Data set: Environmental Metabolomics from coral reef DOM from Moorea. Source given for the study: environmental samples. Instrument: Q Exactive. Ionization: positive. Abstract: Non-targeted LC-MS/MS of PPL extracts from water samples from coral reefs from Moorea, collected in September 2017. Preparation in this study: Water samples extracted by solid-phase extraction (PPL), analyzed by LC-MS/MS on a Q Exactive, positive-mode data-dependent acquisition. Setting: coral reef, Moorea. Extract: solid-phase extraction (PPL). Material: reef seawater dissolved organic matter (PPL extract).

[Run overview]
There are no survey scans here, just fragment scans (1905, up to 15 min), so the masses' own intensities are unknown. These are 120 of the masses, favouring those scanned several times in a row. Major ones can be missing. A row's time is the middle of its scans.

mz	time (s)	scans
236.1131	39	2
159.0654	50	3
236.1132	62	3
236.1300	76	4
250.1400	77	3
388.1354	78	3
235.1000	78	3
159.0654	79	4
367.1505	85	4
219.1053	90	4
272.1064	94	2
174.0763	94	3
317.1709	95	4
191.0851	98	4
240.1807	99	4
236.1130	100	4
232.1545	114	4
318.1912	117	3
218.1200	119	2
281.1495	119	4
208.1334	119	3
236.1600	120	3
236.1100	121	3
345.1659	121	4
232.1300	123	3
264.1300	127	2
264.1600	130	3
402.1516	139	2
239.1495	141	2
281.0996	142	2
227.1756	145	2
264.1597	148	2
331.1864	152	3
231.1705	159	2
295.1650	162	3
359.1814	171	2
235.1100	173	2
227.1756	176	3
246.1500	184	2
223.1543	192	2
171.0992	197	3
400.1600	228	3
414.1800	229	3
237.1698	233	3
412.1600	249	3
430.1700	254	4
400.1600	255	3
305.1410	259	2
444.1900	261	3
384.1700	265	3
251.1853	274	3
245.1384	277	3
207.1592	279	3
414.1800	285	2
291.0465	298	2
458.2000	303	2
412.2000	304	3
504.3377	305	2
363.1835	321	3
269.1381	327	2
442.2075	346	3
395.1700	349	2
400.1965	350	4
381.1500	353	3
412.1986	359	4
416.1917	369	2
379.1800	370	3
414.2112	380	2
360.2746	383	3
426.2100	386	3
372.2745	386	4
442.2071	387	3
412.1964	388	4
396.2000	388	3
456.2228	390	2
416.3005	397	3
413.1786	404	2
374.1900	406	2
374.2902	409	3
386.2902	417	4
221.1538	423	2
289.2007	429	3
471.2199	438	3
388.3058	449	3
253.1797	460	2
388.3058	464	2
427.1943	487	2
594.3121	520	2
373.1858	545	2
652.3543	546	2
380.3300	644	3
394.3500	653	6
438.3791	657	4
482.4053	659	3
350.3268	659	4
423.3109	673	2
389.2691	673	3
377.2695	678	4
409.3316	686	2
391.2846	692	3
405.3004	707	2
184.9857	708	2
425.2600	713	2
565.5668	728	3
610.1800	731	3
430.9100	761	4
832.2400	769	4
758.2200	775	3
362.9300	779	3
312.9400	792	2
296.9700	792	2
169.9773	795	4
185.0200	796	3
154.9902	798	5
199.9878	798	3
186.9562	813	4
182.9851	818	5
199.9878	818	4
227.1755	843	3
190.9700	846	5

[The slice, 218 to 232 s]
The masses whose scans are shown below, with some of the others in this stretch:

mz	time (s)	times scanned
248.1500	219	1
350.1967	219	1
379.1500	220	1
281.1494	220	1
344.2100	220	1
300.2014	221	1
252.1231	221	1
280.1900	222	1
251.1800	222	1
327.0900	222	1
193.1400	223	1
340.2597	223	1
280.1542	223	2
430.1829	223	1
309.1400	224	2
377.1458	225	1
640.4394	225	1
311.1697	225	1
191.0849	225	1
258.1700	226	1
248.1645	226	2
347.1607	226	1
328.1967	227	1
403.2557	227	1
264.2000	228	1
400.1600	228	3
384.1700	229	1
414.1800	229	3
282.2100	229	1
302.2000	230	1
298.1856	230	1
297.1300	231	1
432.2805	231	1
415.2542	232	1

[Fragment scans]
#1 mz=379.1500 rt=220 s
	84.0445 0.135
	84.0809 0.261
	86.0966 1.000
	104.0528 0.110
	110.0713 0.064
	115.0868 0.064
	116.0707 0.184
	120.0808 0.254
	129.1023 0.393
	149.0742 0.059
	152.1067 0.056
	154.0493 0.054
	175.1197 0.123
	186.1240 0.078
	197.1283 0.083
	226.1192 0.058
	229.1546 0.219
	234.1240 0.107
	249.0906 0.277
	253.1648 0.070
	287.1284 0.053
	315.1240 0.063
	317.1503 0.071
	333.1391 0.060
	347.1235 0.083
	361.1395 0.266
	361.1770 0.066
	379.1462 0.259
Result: Tentative composition C18H23N2O7+.
Peak formulas, by exact mass: m/z 379.1462 precursor; m/z 361.1395 C18H21N2O6+ (loss of H2O); m/z 347.1235 C17H19N2O6+ (loss of CH4O); m/z 317.1503 C17H21N2O4+ (loss of CH2O3); m/z 287.1284 C17H19O4+ (loss of CH4N2O3); m/z 249.0906 C17H13O2+; m/z 197.1283 C10H17N2O2+; m/z 154.0493 C7H8NO3+; m/z 152.1067 C9H14NO+; m/z 129.1023 C6H13N2O+; m/z 120.0808 C8H10N+; m/z 116.0707 C5H10NO2+; m/z 115.0868 C5H11N2O+; m/z 86.0966 C5H12N+; m/z 84.0809 C5H10N+; m/z 84.0445 C4H6NO+

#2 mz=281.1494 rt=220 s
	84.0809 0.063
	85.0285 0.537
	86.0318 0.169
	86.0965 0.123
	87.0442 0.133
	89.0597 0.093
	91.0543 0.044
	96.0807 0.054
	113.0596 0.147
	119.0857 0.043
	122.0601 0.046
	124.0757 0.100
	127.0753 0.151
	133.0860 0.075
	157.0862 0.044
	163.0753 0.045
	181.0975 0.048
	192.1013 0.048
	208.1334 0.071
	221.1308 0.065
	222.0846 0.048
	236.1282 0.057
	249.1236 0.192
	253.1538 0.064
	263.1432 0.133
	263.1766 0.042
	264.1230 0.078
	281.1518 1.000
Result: Neutral losses: NH3 to 264.1230, CO to 253.1538, CH4O to 249.1236, CH3NO to 236.1282. By mass alone: 157.0862 C8H13O3+, 133.0860 C6H13O3+, 127.0753 C7H11O2+, 124.0757 C7H10NO+, 122.0601 C7H8NO+, 119.0857 C9H11+, 113.0596 C6H9O2+, 96.0807 C6H10N+, 91.0543 C7H7+, 89.0597 C4H9O2+, 87.0442 C4H7O2+, 86.0965 C5H12N+, 85.0285 C4H5O2+, 84.0809 C5H10N+.

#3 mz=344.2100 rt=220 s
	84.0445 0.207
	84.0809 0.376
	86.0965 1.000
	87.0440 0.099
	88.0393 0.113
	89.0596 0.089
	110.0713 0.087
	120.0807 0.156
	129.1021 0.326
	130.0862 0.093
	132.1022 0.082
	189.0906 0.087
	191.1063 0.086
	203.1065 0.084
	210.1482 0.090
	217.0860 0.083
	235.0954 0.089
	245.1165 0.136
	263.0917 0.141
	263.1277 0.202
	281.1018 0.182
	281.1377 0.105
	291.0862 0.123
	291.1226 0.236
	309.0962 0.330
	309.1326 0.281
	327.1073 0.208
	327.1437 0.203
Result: By mass alone: 132.1022 C6H14NO2+, 130.0862 C6H12NO2+, 129.1021 C6H13N2O+, 120.0807 C8H10N+, 110.0713 C5H8N3+, 89.0596 C4H9O2+, 88.0393 C3H6NO2+, 87.0440 C4H7O2+, 86.0965 C5H12N+, 84.0809 C5H10N+, 84.0445 C4H6NO+.

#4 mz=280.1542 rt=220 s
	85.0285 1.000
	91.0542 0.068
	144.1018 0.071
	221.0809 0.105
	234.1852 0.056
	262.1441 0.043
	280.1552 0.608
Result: Ion formula C15H22NO4+; adduct and structure open. Class: Fatty Acyls.
Peak formulas, by exact mass: m/z 280.1552 precursor; m/z 262.1441 C15H20NO3+ (loss of H2O); m/z 221.0809 C12H13O4+ (loss of C3H9N); m/z 144.1018 C7H14NO2+; m/z 91.0542 C7H7+; m/z 85.0285 C4H5O2+

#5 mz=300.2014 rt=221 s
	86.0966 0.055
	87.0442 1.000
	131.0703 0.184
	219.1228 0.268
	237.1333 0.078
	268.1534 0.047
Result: [M+NH4]+ of C12H26O7; best candidate, uncertain: Hexaethylene glycol, OCCOCCOCCOCCOCCOCCO.
Structure candidates for C12H26O7 [M+NH4]+, most likely first: Hexaethylene glycol, OCCOCCOCCOCCOCCOCCO, p=60%; other, p=40%
Peak formulas, by exact mass: m/z 237.1333 C10H21O6+; m/z 219.1228 C10H19O5+; m/z 131.0703 C6H11O3+; m/z 87.0442 C4H7O2+

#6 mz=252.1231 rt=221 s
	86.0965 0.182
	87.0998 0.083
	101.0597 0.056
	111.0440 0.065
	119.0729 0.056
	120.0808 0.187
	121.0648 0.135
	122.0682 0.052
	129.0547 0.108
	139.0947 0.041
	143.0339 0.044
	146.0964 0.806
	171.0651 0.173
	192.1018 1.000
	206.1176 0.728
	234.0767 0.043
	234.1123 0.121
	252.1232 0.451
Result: Ion C13H18NO4+, likely [M+H]+ of C13H17NO4; structure open. Class: Carboxylic acids and derivatives.
Peak formulas, by exact mass: m/z 252.1232 precursor; m/z 234.1123 C13H16NO3+ (loss of H2O); m/z 206.1176 C12H16NO2+ (loss of CH2O2); m/z 192.1018 C11H14NO2+ (loss of C2H4O2); m/z 171.0651 C8H11O4+ (loss of C5H7N); m/z 146.0964 C10H12N+; m/z 143.0339 C6H7O4+; m/z 129.0547 C6H9O3+; m/z 121.0648 C8H9O+; m/z 120.0808 C8H10N+; m/z 111.0440 C6H7O2+; m/z 101.0597 C5H9O2+; m/z 86.0965 C5H12N+

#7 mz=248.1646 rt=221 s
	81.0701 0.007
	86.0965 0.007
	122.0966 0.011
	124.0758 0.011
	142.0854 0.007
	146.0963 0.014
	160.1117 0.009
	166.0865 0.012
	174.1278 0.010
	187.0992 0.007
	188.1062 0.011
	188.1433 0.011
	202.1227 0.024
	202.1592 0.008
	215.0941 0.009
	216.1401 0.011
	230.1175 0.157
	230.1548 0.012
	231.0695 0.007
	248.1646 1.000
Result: Tentative composition C15H22NO2+.

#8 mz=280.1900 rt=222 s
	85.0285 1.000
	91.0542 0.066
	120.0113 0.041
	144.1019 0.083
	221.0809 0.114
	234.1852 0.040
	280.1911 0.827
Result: Tentative composition C16H26NO3+.
Peak formulas, by exact mass: m/z 280.1911 precursor; m/z 234.1852 C15H24NO+ (loss of CH2O2); m/z 144.1019 C7H14NO2+; m/z 91.0542 C7H7+; m/z 85.0285 C4H5O2+

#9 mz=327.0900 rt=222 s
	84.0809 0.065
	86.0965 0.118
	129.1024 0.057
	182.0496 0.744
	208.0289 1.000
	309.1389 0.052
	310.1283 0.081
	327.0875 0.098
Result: Probably not a sample metabolite as such: calcium adduct ion, CaC17H19O4+.

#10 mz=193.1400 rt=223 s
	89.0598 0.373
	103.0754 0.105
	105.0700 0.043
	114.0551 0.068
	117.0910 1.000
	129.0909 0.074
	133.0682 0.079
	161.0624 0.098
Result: No annotation.

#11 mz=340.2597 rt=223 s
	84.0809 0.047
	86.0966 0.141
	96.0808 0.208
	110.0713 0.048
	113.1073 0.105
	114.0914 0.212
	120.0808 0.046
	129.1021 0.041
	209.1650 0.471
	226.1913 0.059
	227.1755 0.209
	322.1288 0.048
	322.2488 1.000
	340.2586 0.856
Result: [M+H]+ of C18H33N3O3; best candidate, uncertain: O=C1CCCCCNC(=O)CCCCCNC(=O)CCCCCN1. Class: Lactams.
Structure candidates, most likely first: O=C1CCCCCNC(=O)CCCCCNC(=O)CCCCCN1 as [M+H]+, p=67%; 6-[6-(6-aminohexanoylamino)hexanoylamino]hexanoic acid, NCCCCCC(=O)NCCCCCC(=O)NCCCCCC(=O)O as [M+H-H2O]+, p=3%; other, p=30%
Peak formulas, by exact mass: m/z 340.2586 precursor; m/z 322.2488 C18H32N3O2+ (loss of H2O); m/z 227.1755 C12H23N2O2+; m/z 226.1913 C12H24N3O+; m/z 209.1650 C12H21N2O+; m/z 129.1021 C6H13N2O+; m/z 120.0808 C8H10N+; m/z 114.0914 C6H12NO+; m/z 113.1073 C6H13N2+; m/z 110.0713 C5H8N3+; m/z 96.0808 C6H10N+; m/z 86.0966 C5H12N+; m/z 84.0809 C5H10N+

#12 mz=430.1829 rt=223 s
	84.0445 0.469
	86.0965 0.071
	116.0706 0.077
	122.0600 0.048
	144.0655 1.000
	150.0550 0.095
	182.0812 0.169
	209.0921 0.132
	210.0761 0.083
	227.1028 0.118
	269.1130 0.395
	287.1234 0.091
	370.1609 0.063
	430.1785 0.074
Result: Tentative composition C18H28N3O9+.
Peak formulas, by exact mass: m/z 430.1785 precursor; m/z 370.1609 C16H24N3O7+ (loss of C2H4O2); m/z 287.1234 C12H19N2O6+; m/z 269.1130 C12H17N2O5+; m/z 227.1028 C10H15N2O4+; m/z 210.0761 C10H12NO4+; m/z 209.0921 C10H13N2O3+; m/z 182.0812 C9H12NO3+; m/z 150.0550 C8H8NO2+; m/z 144.0655 C6H10NO3+; m/z 122.0600 C7H8NO+; m/z 116.0706 C5H10NO2+; m/z 86.0965 C5H12N+; m/z 84.0445 C4H6NO+

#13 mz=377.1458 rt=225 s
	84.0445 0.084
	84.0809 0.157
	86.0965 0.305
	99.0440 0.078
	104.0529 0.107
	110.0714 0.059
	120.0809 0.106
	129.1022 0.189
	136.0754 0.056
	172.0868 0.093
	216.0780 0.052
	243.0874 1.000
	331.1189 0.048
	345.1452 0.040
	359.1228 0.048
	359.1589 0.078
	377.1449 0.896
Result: [M+H]+ of C17H20N4O6; best candidate, uncertain: Riboflavin, Cc1cc2nc3c(=O)[nH]c(=O)nc-3n(CC(O)C(O)C(O)CO)c2cc1C. Class: Pteridines and derivatives.
Structure candidates for C17H20N4O6 [M+H]+, most likely first: Riboflavin, Cc1cc2nc3c(=O)[nH]c(=O)nc-3n(CC(O)C(O)C(O)CO)c2cc1C, p=61%; Cc1cc2nc3[nH]c(=O)n(CC(O)C(O)C(O)CO)c(=O)c3nc2cc1C, p=9%; Cc1cccc2c1nc1c(=O)n(C)c(=O)nc-1n2CC(O)C(O)C(O)CO, p=8%; Cc1cc2nc(-c3nnco3)c(=O)n(CC(O)C(O)C(O)CO)c2cc1C, p=7%; Cc1ccc2c(nc3c(=O)[nH]c(=O)nc-3n2CC(O)C(O)C(O)CO)c1C, p=3%; other, p=12%
Peak formulas, by exact mass: m/z 377.1449 precursor; m/z 243.0874 C12H11N4O2+; m/z 172.0868 C10H10N3+; m/z 136.0754 C8H10NO+; m/z 129.1022 C6H13N2O+; m/z 120.0809 C8H10N+; m/z 110.0714 C5H8N3+; m/z 99.0440 C5H7O2+; m/z 86.0965 C5H12N+; m/z 84.0809 C5H10N+; m/z 84.0445 C4H6NO+

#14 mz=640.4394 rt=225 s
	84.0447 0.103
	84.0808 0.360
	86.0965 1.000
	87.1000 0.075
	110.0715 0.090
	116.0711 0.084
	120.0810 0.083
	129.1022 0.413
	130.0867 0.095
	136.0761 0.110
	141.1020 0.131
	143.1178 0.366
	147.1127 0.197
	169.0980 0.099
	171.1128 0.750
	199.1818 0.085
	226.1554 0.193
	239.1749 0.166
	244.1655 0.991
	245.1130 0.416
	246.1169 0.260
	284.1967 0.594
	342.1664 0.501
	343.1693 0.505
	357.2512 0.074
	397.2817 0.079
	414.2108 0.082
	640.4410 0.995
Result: Ion C31H58N7O7+, likely [M+H]+ of C31H57N7O7; structure open.
Peak formulas, by exact mass: m/z 640.4410 precursor; m/z 397.2817 C20H37N4O4+; m/z 343.1693 C24H23O2+; m/z 284.1967 C14H26N3O3+; m/z 245.1130 C10H17N2O5+; m/z 244.1655 C11H22N3O3+; m/z 239.1749 C13H23N2O2+; m/z 226.1554 C11H20N3O2+; m/z 171.1128 C8H15N2O2+; m/z 169.0980 C8H13N2O2+; m/z 147.1127 C6H15N2O2+; m/z 143.1178 C7H15N2O+; m/z 141.1020 C7H13N2O+; m/z 136.0761 C8H10NO+; m/z 130.0867 C6H12NO2+; m/z 129.1022 C6H13N2O+; m/z 120.0810 C8H10N+; m/z 116.0711 C5H10NO2+; m/z 110.0715 C5H8N3+; m/z 86.0965 C5H12N+; m/z 84.0808 C5H10N+; m/z 84.0447 C4H6NO+

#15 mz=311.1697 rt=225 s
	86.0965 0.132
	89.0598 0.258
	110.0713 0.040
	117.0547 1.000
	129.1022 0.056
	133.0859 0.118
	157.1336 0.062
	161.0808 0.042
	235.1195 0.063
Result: By mass alone: 157.1336 C8H17N2O+, 133.0859 C6H13O3+, 129.1022 C6H13N2O+, 117.0547 C5H9O3+, 89.0598 C4H9O2+, 86.0965 C5H12N+.

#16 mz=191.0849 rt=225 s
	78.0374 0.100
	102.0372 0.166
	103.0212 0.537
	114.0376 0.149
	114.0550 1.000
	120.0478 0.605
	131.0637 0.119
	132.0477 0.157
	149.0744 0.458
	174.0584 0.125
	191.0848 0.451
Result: Ion formula C7H15N2O2S+; adduct and structure open. Class: Carboxylic acids and derivatives.
Peak formulas, by exact mass: m/z 191.0848 precursor; m/z 174.0584 C7H12NO2S+ (loss of NH3); m/z 149.0744 C5H13N2OS+ (loss of C2H2O); m/z 132.0477 C5H10NOS+ (loss of C2H5NO); m/z 131.0637 C5H11N2S+ (loss of C2H4O2); m/z 120.0478 C4H10NOS+ (loss of C3H5NO); m/z 114.0550 C5H8NO2+ (loss of C2H7NS); m/z 114.0376 C5H8NS+ (loss of C2H7NO2); m/z 103.0212 C4H7OS+ (loss of C3H8N2O); m/z 102.0372 C4H8NS+ (loss of C3H7NO2); m/z 78.0374 C2H8NS+

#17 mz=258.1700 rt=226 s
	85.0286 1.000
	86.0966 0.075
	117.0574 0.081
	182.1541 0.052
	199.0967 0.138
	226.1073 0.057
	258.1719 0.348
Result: [M+H]+ of CAR 6:1, C13H23NO4 (rule-based lipid annotation).
Peak formulas, by exact mass: m/z 258.1719 precursor; m/z 199.0967 C10H15O4+ (loss of C3H9N); m/z 182.1541 C11H20NO+ (loss of C2H4O3); m/z 86.0966 C5H12N+; m/z 85.0286 C4H5O2+

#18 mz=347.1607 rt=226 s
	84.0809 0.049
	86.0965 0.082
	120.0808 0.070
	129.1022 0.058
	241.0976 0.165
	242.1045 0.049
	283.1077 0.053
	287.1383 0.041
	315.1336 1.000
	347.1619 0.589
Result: [M+H]+ of C18H22N2O5; a weak lead is COc1cc(-c2nc3c(n2O)C(=O)CC(C)(C)C3)cc(OC)c1OC or something close to it.
Peak formulas, by exact mass: m/z 347.1619 precursor; m/z 315.1336 C17H19N2O4+ (loss of CH4O); m/z 287.1383 C16H19N2O3+ (loss of C2H4O2); m/z 283.1077 C16H15N2O3+; m/z 241.0976 C14H13N2O2+; m/z 129.1022 C6H13N2O+; m/z 120.0808 C8H10N+; m/z 86.0965 C5H12N+; m/z 84.0809 C5H10N+

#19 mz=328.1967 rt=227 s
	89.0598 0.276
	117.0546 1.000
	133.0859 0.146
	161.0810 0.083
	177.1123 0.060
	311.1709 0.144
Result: Likely COC(=O)COCCOCCOCCOCCOCCO (C13H26O8, [M+NH4]+). Class: Carboxylic acids and derivatives.
Structure candidates for C13H26O8 [M+NH4]+, most likely first: COC(=O)COCCOCCOCCOCCOCCO, p=72%; other, p=28%
Peak formulas, by exact mass: m/z 311.1709 C13H27O8+ (loss of NH3); m/z 177.1123 C8H17O4+ (piece *CCOCCOCCOCCO); m/z 161.0810 C7H13O4+; m/z 133.0859 C6H13O3+ (piece *CCOCCOCCO); m/z 117.0546 C5H9O3+; m/z 89.0598 C4H9O2+ (piece *CCOCCO)

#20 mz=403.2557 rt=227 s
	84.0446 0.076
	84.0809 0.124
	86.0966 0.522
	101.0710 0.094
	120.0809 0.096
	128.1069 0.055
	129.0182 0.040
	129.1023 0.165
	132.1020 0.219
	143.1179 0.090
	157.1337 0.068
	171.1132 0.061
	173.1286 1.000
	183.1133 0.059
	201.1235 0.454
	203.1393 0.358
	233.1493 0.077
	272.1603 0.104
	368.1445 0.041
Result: Tentative composition C18H35N4O6+.
Peak formulas, by exact mass: m/z 272.1603 C12H22N3O4+; m/z 233.1493 C10H21N2O4+; m/z 203.1393 C9H19N2O3+; m/z 201.1235 C9H17N2O3+; m/z 183.1133 C9H15N2O2+; m/z 173.1286 C8H17N2O2+; m/z 171.1132 C8H15N2O2+; m/z 157.1337 C8H17N2O+; m/z 143.1179 C7H15N2O+; m/z 132.1020 C6H14NO2+; m/z 129.1023 C6H13N2O+; m/z 129.0182 C5H5O4+; m/z 128.1069 C7H14NO+; m/z 120.0809 C8H10N+; m/z 101.0710 C4H9N2O+; m/z 86.0966 C5H12N+; m/z 84.0809 C5H10N+; m/z 84.0446 C4H6NO+

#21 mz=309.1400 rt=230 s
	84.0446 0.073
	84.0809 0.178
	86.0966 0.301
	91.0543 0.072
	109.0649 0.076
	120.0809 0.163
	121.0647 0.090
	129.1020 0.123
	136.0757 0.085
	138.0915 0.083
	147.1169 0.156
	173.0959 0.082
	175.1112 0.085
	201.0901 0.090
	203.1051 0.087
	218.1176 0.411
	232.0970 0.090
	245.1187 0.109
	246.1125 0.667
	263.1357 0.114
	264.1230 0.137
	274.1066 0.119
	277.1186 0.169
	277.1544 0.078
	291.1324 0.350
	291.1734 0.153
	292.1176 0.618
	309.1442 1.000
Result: Probably not a sample metabolite as such: calcium adduct ion, CaC10H27N3O3S+.

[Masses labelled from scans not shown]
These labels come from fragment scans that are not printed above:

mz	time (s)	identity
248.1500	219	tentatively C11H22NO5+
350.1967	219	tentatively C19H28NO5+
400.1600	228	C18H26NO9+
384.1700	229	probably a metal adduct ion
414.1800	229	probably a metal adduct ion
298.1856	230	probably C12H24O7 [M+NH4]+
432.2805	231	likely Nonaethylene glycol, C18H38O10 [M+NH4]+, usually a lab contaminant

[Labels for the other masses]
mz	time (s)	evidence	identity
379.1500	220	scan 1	tentatively C18H23N2O7+
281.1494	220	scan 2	not assigned
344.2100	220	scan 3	not assigned
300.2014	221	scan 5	tentatively Hexaethylene glycol, C12H26O7 [M+NH4]+, usually a lab contaminant
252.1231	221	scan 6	probably C13H17NO4 [M+H]+
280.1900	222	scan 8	tentatively C16H26NO3+
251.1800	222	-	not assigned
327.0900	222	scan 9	probably a calcium adduct ion
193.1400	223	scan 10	not assigned
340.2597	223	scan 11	tentatively O=C1CCCCCNC(=O)CCCCCNC(=O)CCCCCN1, C18H33N3O3 [M+H]+, usually a lab contaminant
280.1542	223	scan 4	C15H22NO4+
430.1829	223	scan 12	tentatively C18H28N3O9+
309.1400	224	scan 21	probably a calcium adduct ion
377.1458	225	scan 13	tentatively Riboflavin, C17H20N4O6 [M+H]+
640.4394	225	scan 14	probably C31H57N7O7 [M+H]+
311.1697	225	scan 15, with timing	probably [M+H]+ of the molecule that gives 328.1967 (likely COC(=O)COCCOCCOCCOCCOCCO), usually a lab contaminant
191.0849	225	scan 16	C7H15N2O2S+
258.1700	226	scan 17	CAR 6:1, C13H23NO4 [M+H]+
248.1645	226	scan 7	tentatively C15H22NO2+
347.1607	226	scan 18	tentatively COc1cc(-c2nc3c(n2O)C(=O)CC(C)(C)C3)cc(OC)c1OC or an isomer, C18H22N2O5 [M+H]+
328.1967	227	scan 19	likely COC(=O)COCCOCCOCCOCCOCCO, C13H26O8 [M+NH4]+, usually a lab contaminant
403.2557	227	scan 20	tentatively C18H35N4O6+
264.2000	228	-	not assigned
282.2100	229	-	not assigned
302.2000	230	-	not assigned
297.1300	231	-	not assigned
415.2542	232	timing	probably [M+H]+ of the molecule that gives 432.2805 (likely Nonaethylene glycol), usually a lab contaminant

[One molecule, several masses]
- At 227 s, 2 masses probably come from one molecule, likely COC(=O)COCCOCCOCCOCCOCCO (C13H26O8), usually a lab contaminant: 328.1967 [M+NH4]+ and 311.1697 [M+H]+.
- At 231 s, 2 masses probably come from one molecule, likely Nonaethylene glycol (C18H38O10), usually a lab contaminant: 432.2805 [M+NH4]+ and 415.2542 [M+H]+.